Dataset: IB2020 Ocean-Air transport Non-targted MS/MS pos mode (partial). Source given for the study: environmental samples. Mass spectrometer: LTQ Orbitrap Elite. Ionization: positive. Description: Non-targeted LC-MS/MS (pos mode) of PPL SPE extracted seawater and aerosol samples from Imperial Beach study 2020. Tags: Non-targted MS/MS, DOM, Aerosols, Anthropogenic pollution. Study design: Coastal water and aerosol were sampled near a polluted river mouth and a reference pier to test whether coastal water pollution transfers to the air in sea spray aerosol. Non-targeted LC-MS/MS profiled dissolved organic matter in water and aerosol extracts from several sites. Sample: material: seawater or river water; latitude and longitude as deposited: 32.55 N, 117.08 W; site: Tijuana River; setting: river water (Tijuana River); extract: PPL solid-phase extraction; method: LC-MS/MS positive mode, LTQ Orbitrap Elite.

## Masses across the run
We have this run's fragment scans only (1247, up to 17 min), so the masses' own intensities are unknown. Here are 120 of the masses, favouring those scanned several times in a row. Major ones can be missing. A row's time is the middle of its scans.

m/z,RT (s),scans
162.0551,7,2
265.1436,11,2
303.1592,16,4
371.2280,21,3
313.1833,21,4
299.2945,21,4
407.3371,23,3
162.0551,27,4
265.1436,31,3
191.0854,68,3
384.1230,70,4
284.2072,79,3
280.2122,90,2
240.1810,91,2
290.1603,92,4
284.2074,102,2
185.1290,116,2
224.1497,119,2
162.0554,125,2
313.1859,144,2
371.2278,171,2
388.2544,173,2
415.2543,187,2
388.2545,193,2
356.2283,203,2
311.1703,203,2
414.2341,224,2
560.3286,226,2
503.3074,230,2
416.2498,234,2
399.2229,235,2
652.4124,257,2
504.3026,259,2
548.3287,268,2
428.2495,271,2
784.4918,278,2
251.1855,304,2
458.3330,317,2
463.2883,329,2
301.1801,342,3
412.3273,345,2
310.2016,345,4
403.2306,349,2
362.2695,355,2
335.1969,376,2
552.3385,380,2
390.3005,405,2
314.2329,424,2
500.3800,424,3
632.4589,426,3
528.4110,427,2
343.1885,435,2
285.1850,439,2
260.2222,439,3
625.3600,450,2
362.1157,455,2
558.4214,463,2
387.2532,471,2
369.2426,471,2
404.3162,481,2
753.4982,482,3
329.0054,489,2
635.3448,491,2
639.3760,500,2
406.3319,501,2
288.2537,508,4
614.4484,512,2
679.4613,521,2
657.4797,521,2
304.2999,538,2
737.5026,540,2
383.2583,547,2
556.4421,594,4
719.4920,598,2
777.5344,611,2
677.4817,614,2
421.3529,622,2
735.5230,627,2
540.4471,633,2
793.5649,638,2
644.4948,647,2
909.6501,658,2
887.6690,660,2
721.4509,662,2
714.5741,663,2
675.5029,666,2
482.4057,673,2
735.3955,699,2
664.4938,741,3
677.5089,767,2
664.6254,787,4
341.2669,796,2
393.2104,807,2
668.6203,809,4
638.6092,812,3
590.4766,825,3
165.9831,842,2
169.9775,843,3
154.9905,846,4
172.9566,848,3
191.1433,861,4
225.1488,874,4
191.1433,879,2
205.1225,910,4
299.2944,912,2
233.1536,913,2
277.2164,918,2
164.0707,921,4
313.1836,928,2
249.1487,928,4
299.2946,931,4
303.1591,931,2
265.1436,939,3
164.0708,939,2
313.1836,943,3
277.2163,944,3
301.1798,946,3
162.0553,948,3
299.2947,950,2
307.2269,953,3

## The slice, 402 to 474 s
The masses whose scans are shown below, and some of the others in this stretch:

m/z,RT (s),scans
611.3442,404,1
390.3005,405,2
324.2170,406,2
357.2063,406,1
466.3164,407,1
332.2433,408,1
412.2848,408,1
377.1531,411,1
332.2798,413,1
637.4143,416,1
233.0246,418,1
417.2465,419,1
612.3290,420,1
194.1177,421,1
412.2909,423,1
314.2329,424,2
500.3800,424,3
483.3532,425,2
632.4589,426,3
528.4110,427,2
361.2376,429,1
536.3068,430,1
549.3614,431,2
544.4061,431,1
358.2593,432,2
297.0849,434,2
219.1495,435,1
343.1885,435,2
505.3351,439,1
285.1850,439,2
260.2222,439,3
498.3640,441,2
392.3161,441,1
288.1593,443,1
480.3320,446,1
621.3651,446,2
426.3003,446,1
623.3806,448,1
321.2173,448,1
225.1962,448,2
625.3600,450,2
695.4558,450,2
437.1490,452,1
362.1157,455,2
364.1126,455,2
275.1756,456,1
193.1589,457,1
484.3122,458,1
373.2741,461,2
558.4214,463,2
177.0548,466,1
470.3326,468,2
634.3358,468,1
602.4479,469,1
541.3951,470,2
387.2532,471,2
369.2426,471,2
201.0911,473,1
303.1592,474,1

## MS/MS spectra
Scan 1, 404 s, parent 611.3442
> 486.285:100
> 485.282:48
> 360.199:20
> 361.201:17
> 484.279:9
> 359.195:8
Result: C33H47N4O7+; most likely C33H46N4O7 as [M+H]+. No structure assigned. Likely class: Tetrapyrroles and derivatives. This scan alone may not settle the call.
Fragment ions: 359.195 C20H27N2O4+ | 360.199 C15H28N4O6+• | 361.201 C22H25N4O+ | 484.279 C27H38N3O5+ | 486.285 C31H38N2O3+•

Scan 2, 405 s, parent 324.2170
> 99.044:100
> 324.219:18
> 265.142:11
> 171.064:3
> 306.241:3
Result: Composition C18H30NO4+; not identified further.
Fragment ions: 99.044 C5H7O2+ | 265.142 C15H21O4+ (loss of C3H9N) | 324.219 C18H30NO4+ (precursor)

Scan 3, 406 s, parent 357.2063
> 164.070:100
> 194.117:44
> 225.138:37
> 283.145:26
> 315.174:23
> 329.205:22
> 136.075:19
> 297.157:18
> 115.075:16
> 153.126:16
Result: Small ions: 153.126 C10H17O+, 136.075 C8H10NO+, 115.075 C6H11O2+. Possible markers: 136.075 (tyrosine immonium). No confident formula. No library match.

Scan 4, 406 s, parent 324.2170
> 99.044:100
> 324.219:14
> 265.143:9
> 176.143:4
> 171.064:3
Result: Composition C18H30NO4+; not identified further.
Fragment ions: 99.044 C5H7O2+ | 265.143 C15H21O4+ (loss of C3H9N) | 324.219 C18H30NO4+ (precursor)

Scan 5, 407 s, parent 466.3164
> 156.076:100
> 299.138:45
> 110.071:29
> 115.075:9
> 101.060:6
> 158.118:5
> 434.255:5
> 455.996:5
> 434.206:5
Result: Tentative composition C26H44NO6+. This scan alone may not settle the call.

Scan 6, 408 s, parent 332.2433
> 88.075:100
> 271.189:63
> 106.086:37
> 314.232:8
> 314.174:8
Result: C17H34NO5+; most likely C17H33NO5 as [M+H]+. No structure assigned.
Fragment ions: 88.075 C4H10NO+ | 106.086 C4H12NO2+ | 271.189 C15H27O4+ (loss of C2H7NO) | 314.232 C17H32NO4+ (loss of H2O)
Candidates for C17H33NO5 [M+H]+, with the chance of each: O=C(O)CCCCCCCCCCCC(=O)OCCNCCO (in silico): 21% | something else: 79%

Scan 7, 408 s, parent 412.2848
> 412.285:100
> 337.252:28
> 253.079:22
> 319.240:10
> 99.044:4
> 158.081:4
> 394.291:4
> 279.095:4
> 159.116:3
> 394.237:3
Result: Composition C26H38NO3+; not identified further.
Fragment ions: 99.044 C5H7O2+ | 158.081 C7H12NO3+ | 159.116 C12H15+ | 319.240 C24H31+ (loss of C2H7NO3) | 337.252 C24H33O+ (loss of C2H5NO2) | 412.285 C26H38NO3+ (precursor)

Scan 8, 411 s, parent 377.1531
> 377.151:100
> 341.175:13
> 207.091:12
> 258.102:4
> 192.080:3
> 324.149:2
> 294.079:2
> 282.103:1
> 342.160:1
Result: Tentative composition C22H22ClN4+.
Fragment ions: 192.080 C14H10N+ | 207.091 C14H11N2+ | 258.102 C17H12N3+ | 282.103 C18H17ClN+ (loss of C4H5N3) | 294.079 C17H13ClN3+ (loss of C5H9N) | 341.175 C22H21N4+ (loss of HCl) | 377.151 C22H22ClN4+ (precursor)

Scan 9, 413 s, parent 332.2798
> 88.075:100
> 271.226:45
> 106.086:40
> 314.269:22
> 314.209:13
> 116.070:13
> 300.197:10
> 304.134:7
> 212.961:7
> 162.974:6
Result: C18H38NO4+; most likely C18H37NO4 as [M+H]+. No structure assigned. This scan alone may not settle the call.
Fragment ions: 88.075 C4H10NO+ | 106.086 C4H12NO2+ | 116.070 C5H10NO2+ | 271.226 C16H31O3+ (loss of C2H7NO)

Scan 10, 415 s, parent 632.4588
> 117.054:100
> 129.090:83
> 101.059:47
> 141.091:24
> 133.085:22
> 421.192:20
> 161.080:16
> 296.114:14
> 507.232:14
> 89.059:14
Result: C30H66NO12+; most likely C30H62O12 as [M+NH4]+. No structure assigned. This scan alone may not settle the call.
Fragment ions: 89.059 C4H9O2+ | 101.059 C5H9O2+ | 117.054 C5H9O3+ | 129.090 C7H13O2+ | 133.085 C6H13O3+ | 141.091 C8H13O2+ | 161.080 C7H13O4+

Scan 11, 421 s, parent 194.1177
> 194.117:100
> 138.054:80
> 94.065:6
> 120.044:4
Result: Composition C11H16NO2+; not identified further. Likely class: Benzene and substituted derivatives.
Fragment ions: 94.065 C6H8N+ | 120.044 C7H6NO+ (loss of C4H10O) | 138.054 C7H8NO2+ (loss of C4H8) | 194.117 C11H16NO2+ (precursor)

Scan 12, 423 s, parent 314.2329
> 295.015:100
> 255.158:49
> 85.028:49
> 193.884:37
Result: Tentative composition C17H32NO4+.

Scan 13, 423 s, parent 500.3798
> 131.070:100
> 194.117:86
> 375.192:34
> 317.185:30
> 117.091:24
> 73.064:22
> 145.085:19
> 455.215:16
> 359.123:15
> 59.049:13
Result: Composition C24H54NO9+; not identified further. Likely class: Organooxygen compounds. This scan alone may not settle the call.
Fragment ions: 59.049 C3H7O+ | 73.064 C4H9O+ | 117.091 C6H13O2+ | 131.070 C6H11O3+ | 145.085 C7H13O3+ | 194.117 C11H16NO2+

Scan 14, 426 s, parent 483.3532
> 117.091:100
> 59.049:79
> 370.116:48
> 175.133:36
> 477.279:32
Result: Likely PPG (8), CC(O)COC(C)COC(C)COC(C)COC(C)COC(C)COC(C)COC(C)CO (C24H50O9, [M+H]+).
Fragment ions: 59.049 C3H7O+ | 117.091 C6H13O2+ | 175.133 C9H19O3+
Candidates for C24H50O9 [M+H]+, with the chance of each: PPG (8), CC(O)COC(C)COC(C)COC(C)COC(C)COC(C)COC(C)COC(C)CO: 81% | CC(O)COC(C)COC(C)COC(C)COCC(C)OCC(C)OCC(C)OCC(C)O: 14% | something else: 5%

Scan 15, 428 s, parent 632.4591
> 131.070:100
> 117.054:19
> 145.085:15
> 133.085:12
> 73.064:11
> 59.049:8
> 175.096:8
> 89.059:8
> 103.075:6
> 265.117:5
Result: Tentative composition C30H66NO12+.
Fragment ions: 59.049 C3H7O+ | 73.064 C4H9O+ | 89.059 C4H9O2+ | 103.075 C5H11O2+ | 117.054 C5H9O3+ | 131.070 C6H11O3+ | 133.085 C6H13O3+ | 145.085 C7H13O3+ | 175.096 C8H15O4+

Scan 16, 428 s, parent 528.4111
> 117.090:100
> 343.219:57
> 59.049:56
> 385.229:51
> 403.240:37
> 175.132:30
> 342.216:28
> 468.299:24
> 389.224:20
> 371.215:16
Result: C26H58NO9+; most likely C26H54O9 as [M+NH4]+. No structure assigned.

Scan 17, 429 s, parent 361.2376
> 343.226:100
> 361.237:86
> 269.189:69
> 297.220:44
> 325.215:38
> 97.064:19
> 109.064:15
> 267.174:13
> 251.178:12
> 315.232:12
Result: Composition C22H33O4+; not identified further.
Fragment ions: 97.064 C6H9O+ | 109.064 C7H9O+ | 251.178 C19H23+ | 267.174 C19H23O+ | 269.189 C19H25O+ (loss of C3H8O3) | 297.220 C21H29O+ (loss of CH2O2 + H2O) | 315.232 C21H31O2+ (loss of CH2O2) | 325.215 C22H29O2+ (loss of 2 H2O) | 343.226 C22H31O3+ (loss of H2O) | 361.237 C22H33O4+ (precursor)

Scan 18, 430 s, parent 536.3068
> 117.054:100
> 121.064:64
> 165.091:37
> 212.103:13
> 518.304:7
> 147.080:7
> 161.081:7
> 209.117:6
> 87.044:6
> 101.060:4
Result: [M+NH4]+ of C25H42O11; best candidate, uncertain: COC(=O)COCCOCCOCCOCCOCCOCCOCCOCCOc1ccccc1. Likely class: Phenol ethers.
Fragment ions: 87.044 C4H7O2+ | 117.054 C5H9O3+ | 121.064 C8H9O+ | 147.080 C10H11O+ | 161.081 C7H13O4+ | 165.091 C10H13O2+ | 209.117 C12H17O3+ | 212.103 C11H16O4+•
Candidates for C25H42O11 [M+NH4]+, with the chance of each: COC(=O)COCCOCCOCCOCCOCCOCCOCCOCCOc1ccccc1: 55% | O=C(O)CCOCCOCCOCCOCCOCCOCCOCCOCCOc1ccccc1: 8% | something else: 37%

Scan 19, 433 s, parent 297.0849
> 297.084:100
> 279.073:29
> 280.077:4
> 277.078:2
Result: Flunixin, Cc1c(Nc2ncccc2C(=O)O)cccc1C(F)(F)F; C14H11F3N2O2, [M+H]+. No standard was run.
Fragment ions: 277.078 C14H11F2N2O2+ (loss of HF) | 279.073 C14H10F3N2O+ (loss of H2O) | 297.084 C14H12F3N2O2+ (precursor)
Candidates for C14H11F3N2O2 [M+H]+, with the chance of each: Flunixin, Cc1c(Nc2ncccc2C(=O)O)cccc1C(F)(F)F: 96% | something else: 4%

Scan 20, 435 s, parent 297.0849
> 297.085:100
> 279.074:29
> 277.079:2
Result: Flunixin, Cc1c(Nc2ncccc2C(=O)O)cccc1C(F)(F)F; C14H11F3N2O2, [M+H]+. No standard was run. Likely class: Benzene and substituted derivatives.
Fragment ions: 279.074 C14H10F3N2O+ (loss of H2O) | 297.085 C14H12F3N2O2+ (precursor)
Candidates for C14H11F3N2O2 [M+H]+, with the chance of each: Flunixin, Cc1c(Nc2ncccc2C(=O)O)cccc1C(F)(F)F: 96% | something else: 4%

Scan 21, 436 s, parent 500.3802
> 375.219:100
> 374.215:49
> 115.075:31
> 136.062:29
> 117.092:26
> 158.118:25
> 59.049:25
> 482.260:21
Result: Appears at about the same time as scan 14, and together they fit one molecule, C24H50O9, as [M+H]+ there and [M+NH4]+ here. That would make the ion C24H54NO9+.

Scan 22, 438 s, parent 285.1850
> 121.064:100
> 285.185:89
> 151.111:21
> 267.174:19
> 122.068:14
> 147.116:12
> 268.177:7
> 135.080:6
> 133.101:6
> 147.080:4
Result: Putatively Androsta-1,4-Dien-3,17-Dione (C19H24O2, [M+H]+): CC12C=CC(=O)C=C1CCC1C2CCC2(C)C(=O)CCC12 Regioisomers cannot be ruled out by MS2. Class: Steroids and steroid derivatives.
Fragment ions: 121.064 C8H9O+ | 133.101 C10H13+ | 135.080 C9H11O+ | 147.080 C10H11O+ | 147.116 C11H15+ | 151.111 C10H15O+ | 267.174 C19H23O+ (loss of H2O) | 285.185 C19H25O2+ (precursor)

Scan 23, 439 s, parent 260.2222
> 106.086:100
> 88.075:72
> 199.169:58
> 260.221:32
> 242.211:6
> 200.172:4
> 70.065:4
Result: Likely N,N-bis(2-hydroxyethyl)decanamide, CCCCCCCCCC(=O)N(CCO)CCO (C14H29NO3, [M+H]+). Likely class: Fatty Acyls.
Fragment ions: 88.075 C4H10NO+ | 106.086 C4H12NO2+ (piece *N(CCO)CCO) | 199.169 C12H23O2+ (loss of C2H7NO) | 242.211 C14H28NO2+ (loss of H2O) | 260.221 C14H30NO3+ (precursor)
Candidates for C14H29NO3 [M+H]+, with the chance of each: N,N-bis(2-hydroxyethyl)decanamide, CCCCCCCCCC(=O)N(CCO)CCO: 77% | something else: 23%

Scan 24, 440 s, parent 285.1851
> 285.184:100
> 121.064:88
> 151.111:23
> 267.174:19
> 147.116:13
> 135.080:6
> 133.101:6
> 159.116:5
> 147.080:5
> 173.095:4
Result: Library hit: Androsta-1,4-Dien-3,17-Dione; C19H24O2; [M+H]+; C1CC(=O)C2(C)CCC3C(CCC4=CC(=O)C=CC43C)C12. A positional isomer or stereoisomer could give the same spectrum.
Fragment ions: 121.064 C8H9O+ | 133.101 C10H13+ | 135.080 C9H11O+ | 147.080 C10H11O+ | 147.116 C11H15+ | 151.111 C10H15O+ | 159.116 C12H15+ | 173.095 C12H13O+ | 267.174 C19H23O+ (loss of H2O) | 285.184 C19H25O2+ (precursor)

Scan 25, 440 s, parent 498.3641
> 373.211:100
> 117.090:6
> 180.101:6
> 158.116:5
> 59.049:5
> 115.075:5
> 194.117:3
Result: Composition C24H52NO9+; not identified further. This scan alone may not settle the call.

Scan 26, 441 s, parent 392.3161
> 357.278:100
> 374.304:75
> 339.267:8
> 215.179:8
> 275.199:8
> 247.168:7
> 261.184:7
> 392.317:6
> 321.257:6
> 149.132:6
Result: C24H42NO3+; most likely C24H41NO3 as [M+H]+. No structure assigned. Likely class: Steroids and steroid derivatives.
Fragment ions: 149.132 C11H17+ | 215.179 C16H23+ | 247.168 C16H23O2+ | 261.184 C17H25O2+ | 275.199 C18H27O2+ | 321.257 C24H33+ | 339.267 C24H35O+ (loss of 2 H2O + NH3) | 357.278 C24H37O2+ (loss of H2O + NH3) | 374.304 C24H40NO2+ (loss of H2O) | 392.317 C24H42NO3+ (precursor)
Candidates for C24H41NO3 [M+H]+, with the chance of each: CC(CCC(=O)O)C1CCC2C3C(O)CC4CC(N)CCC4(C)C3CCC12C: 11% | CC(CCC(=O)O)C1CCC2C3CCC4CC(N)CCC4(C)C3CC(O)C12C: 8% | something else: 81%

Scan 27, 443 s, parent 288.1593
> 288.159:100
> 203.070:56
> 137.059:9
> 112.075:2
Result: Composition C17H22NO3+; not identified further.
Fragment ions: 112.075 C6H10NO+ | 137.059 C8H9O2+ | 203.070 C12H11O3+ (loss of C5H11N) | 288.159 C17H22NO3+ (precursor)

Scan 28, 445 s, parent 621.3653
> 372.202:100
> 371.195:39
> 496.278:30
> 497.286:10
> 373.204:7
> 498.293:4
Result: C35H49N4O6+; most likely C35H48N4O6 as [M+H]+. No structure assigned. Likely class: Tetrapyrroles and derivatives.
Fragment ions: 371.195 C21H27N2O4+ | 372.202 C21H28N2O4+• | 496.278 C28H38N3O5+ | 497.286 C28H39N3O5+• | 498.293 C28H40N3O5+
Candidates for C35H48N4O6 [M+H]+, with the chance of each: CCC1=C(C)C(Cc2[nH]c(C=C3N=C(CC4NC(=O)C(C)C4CC)C(C)=C3CCC(=O)OC)c(CCC(=O)OC)c2C)NC1=O (in silico): 18% | something else: 82%

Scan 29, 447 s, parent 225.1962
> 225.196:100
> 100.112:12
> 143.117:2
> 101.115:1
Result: Dicyclohexylurea, O=C(NC1CCCCC1)NC1CCCCC1; C13H24N2O, [M+H]+. No standard was run.
Fragment ions: 100.112 C6H14N+ (piece *NC1CCCCC1) | 143.117 C7H15N2O+ (piece *NC(=O)NC1CCCCC1) | 225.196 C13H25N2O+ (precursor)
Candidates for C13H24N2O [M+H]+, with the chance of each: Dicyclohexylurea, O=C(NC1CCCCC1)NC1CCCCC1: 97% | something else: 3%

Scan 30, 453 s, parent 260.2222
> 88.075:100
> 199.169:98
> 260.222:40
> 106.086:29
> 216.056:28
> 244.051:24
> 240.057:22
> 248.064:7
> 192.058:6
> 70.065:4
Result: C14H30NO3+; most likely C14H29NO3 as [M+H]+. No structure assigned. Likely class: Fatty Acyls.
Fragment ions: 70.065 C4H8N+ | 88.075 C4H10NO+ | 106.086 C4H12NO2+ | 199.169 C12H23O2+ (loss of C2H7NO) | 260.222 C14H30NO3+ (precursor)

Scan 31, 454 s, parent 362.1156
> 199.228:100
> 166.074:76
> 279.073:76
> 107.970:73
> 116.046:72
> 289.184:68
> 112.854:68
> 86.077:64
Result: Composition C19H21ClNO4+; not identified further. This scan alone may not settle the call.

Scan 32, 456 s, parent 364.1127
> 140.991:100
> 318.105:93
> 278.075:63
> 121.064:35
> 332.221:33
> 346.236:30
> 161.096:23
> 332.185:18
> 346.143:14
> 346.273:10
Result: Tentative composition C19H21ClNO4+. What was isolated is the M+2 isotope of that ion.

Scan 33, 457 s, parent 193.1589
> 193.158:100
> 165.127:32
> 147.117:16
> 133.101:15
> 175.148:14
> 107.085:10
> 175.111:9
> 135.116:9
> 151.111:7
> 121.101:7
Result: Composition C13H21O+; not identified further.
Fragment ions: 107.085 C8H11+ (loss of C5H10O) | 121.101 C9H13+ (loss of C4H8O) | 133.101 C10H13+ (loss of C3H8O) | 135.116 C10H15+ (loss of C3H6O) | 147.117 C11H15+ (loss of C2H6O) | 151.111 C10H15O+ (loss of C3H6) | 165.127 C11H17O+ (loss of C2H4) | 175.148 C13H19+ (loss of H2O) | 193.158 C13H21O+ (precursor)

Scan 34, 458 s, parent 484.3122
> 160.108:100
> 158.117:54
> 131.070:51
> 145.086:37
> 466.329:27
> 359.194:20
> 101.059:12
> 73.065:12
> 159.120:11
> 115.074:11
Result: Small ions: 160.108 C6H14N3O2+, 158.117 C8H16NO2+, 145.086 C7H13O3+, 131.070 C6H11O3+, 101.059 C5H9O2+, 73.065 C4H9O+. No confident formula. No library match.

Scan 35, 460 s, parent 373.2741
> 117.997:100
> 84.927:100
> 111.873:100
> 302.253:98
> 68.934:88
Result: Tentative composition C24H37O3+.

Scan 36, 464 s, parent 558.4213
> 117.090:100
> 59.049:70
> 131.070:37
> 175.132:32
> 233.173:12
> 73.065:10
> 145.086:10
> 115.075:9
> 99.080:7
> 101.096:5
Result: PPG (9), CC(O)COC(C)COC(C)COC(C)COC(C)COC(C)COC(C)COC(C)COC(C)CO; C27H56O10, [M+NH4]+. No standard was run. Likely class: Organooxygen compounds.
Fragment ions: 59.049 C3H7O+ | 73.065 C4H9O+ | 99.080 C6H11O+ | 101.096 C6H13O+ | 115.075 C6H11O2+ | 117.090 C6H13O2+ | 131.070 C6H11O3+ | 145.086 C7H13O3+ | 175.132 C9H19O3+ | 233.173 C12H25O4+
Candidates for C27H56O10 [M+NH4]+, with the chance of each: PPG (9), CC(O)COC(C)COC(C)COC(C)COC(C)COC(C)COC(C)COC(C)COC(C)CO: 91% | something else: 9%

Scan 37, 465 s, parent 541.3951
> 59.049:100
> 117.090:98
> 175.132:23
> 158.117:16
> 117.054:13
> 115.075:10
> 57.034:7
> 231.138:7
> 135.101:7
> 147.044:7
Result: PPG (9), CC(O)COC(C)COC(C)COC(C)COC(C)COC(C)COC(C)COC(C)COC(C)CO; C27H56O10, [M+H]+. No standard was run.
Fragment ions: 57.034 C3H5O+ | 59.049 C3H7O+ | 115.075 C6H11O2+ | 117.054 C5H9O3+ | 117.090 C6H13O2+ | 135.101 C6H15O3+ | 147.044 C9H7O2+ | 175.132 C9H19O3+
Candidates for C27H56O10 [M+H]+, with the chance of each: PPG (9), CC(O)COC(C)COC(C)COC(C)COC(C)COC(C)COC(C)COC(C)COC(C)CO: 92% | something else: 8%

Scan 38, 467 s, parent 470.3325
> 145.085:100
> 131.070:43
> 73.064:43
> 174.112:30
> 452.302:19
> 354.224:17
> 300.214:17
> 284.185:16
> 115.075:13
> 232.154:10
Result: Tentative composition C22H48NO9+. This scan alone may not settle the call.
Fragment ions: 73.064 C4H9O+ | 115.075 C6H11O2+ | 131.070 C6H11O3+ | 145.085 C7H13O3+ | 174.112 C8H16NO3+ | 232.154 C11H22NO4+

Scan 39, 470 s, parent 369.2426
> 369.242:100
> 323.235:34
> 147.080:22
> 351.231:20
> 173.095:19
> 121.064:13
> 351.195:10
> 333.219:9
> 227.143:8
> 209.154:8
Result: Composition C24H33O3+; not identified further. Likely class: Steroids and steroid derivatives.
Fragment ions: 121.064 C8H9O+ | 147.080 C10H11O+ | 173.095 C12H13O+ | 227.143 C16H19O+ | 323.235 C23H31O+ (loss of CH2O2) | 333.219 C24H29O+ (loss of 2 H2O) | 351.231 C24H31O2+ (loss of H2O) | 369.242 C24H33O3+ (precursor)
Candidates, with the chance of each: 7alpha-Hydroxy-3-oxochola-1,4-dien-24-oic Acid, CC(CCC(=O)O)C1CCC2C3C(O)CC4=CC(=O)C=CC4(C)C3CCC12C as [M+H-H2O]+: 32% | CC12C=CC(=O)C=C1CCC1C2CCC2(C)C(C(CO)CCC(=O)O)CCC12 as [M+H-H2O]+: 4% | 3-Oxochola-1,4,6-trien-24-oic acid, CC(CCC(=O)O)C1CCC2C3C=CC4=CC(=O)C=CC4(C)C3CCC12C as [M+H]+: 4% | CCCC1CC2C3CCC4=CC(=O)C=CC4(C)C3=CCC2(C)C1C(=O)CO as [M+H]+: 3% | CC(CCC(=O)O)C1CCC2C3CC(O)C4=CC(=O)C=CC4(C)C3CCC12C as [M+H-H2O]+: 3% | something else: 54%

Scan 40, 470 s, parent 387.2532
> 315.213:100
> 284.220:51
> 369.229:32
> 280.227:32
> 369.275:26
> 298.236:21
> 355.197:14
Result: Composition C24H35O4+; not identified further. This scan alone may not settle the call.

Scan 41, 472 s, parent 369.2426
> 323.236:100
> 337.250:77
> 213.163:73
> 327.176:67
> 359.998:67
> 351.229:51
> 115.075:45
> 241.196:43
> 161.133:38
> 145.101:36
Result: Composition C24H33O3+; not identified further.
Fragment ions: 115.075 C6H11O2+ | 145.101 C11H13+ | 213.163 C16H21+ | 323.236 C23H31O+ (loss of CH2O2)

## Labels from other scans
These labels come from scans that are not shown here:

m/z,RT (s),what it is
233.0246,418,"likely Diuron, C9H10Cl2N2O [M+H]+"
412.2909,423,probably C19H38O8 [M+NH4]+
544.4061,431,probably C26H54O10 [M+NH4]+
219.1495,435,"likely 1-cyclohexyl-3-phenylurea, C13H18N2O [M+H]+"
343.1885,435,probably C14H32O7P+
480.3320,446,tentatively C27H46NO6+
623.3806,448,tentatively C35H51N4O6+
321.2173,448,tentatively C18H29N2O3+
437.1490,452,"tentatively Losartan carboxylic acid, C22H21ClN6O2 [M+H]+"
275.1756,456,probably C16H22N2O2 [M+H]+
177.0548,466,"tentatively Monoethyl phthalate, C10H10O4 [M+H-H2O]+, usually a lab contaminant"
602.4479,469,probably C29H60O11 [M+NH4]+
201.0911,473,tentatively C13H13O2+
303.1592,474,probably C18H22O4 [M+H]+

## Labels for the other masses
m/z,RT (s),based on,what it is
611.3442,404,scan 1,probably C33H46N4O7 [M+H]+
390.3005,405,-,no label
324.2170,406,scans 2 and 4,C18H30NO4+
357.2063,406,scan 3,no label
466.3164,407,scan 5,tentatively C26H44NO6+
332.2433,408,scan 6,probably C17H33NO5 [M+H]+
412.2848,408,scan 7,C26H38NO3+
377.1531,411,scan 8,tentatively C22H22ClN4+
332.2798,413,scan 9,probably C18H37NO4 [M+H]+
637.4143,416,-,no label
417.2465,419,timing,probably [M+Na]+ of the molecule that gives 412.2909 (C19H38O8)
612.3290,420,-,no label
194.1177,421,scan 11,C11H16NO2+
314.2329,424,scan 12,tentatively C17H32NO4+
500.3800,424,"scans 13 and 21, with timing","probably [M+NH4]+ of the molecule that gives 483.3532 (likely PPG (8)), usually a lab contaminant"
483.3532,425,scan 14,"likely PPG (8), C24H50O9 [M+H]+, usually a lab contaminant"
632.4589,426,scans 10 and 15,probably C30H62O12 [M+NH4]+
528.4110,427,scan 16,probably C26H54O9 [M+NH4]+
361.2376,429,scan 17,C22H33O4+
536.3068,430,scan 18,"tentatively COC(=O)COCCOCCOCCOCCOCCOCCOCCOCCOc1ccccc1, C25H42O11 [M+NH4]+, usually a lab contaminant"
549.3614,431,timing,probably [M+Na]+ of the molecule that gives 544.4061 (C26H54O10)
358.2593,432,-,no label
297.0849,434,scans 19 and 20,"Flunixin, C14H11F3N2O2 [M+H]+"
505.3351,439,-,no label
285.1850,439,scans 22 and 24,"putatively Androsta-1,4-Dien-3,17-Dione, C19H24O2 [M+H]+"
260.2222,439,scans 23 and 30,"likely N,N-bis(2-hydroxyethyl)decanamide, C14H29NO3 [M+H]+, usually a lab contaminant"
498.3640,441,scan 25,probably C24H52NO9+
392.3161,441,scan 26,probably C24H41NO3 [M+H]+
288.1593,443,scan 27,C17H22NO3+
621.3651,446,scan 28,probably C35H48N4O6 [M+H]+
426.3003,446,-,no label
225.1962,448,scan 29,"Dicyclohexylurea, C13H24N2O [M+H]+, usually a lab contaminant"
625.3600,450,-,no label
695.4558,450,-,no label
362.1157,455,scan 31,probably C19H21ClNO4+
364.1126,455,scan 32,perhaps an isotope peak of C19H21ClNO4+
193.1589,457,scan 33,C13H21O+
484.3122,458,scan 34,no label
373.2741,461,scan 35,tentatively C24H37O3+
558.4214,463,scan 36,"PPG (9), C27H56O10 [M+NH4]+, usually a lab contaminant"
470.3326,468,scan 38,tentatively C22H48NO9+
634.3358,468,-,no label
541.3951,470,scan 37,"PPG (9), C27H56O10 [M+H]+, usually a lab contaminant"
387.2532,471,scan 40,probably C24H35O4+
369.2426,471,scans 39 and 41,C24H33O3+

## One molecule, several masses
- At 423 s, 2 masses probably come from one molecule, C19H38O8: 412.2909 [M+NH4]+ and 417.2465 [M+Na]+.
- At 425 s, 2 masses probably come from one molecule, likely PPG (8) (C24H50O9), usually a lab contaminant: 483.3532 [M+H]+ and 500.3800 [M+NH4]+.
- At 431 s, 2 masses probably come from one molecule, C26H54O10: 544.4061 [M+NH4]+ and 549.3614 [M+Na]+.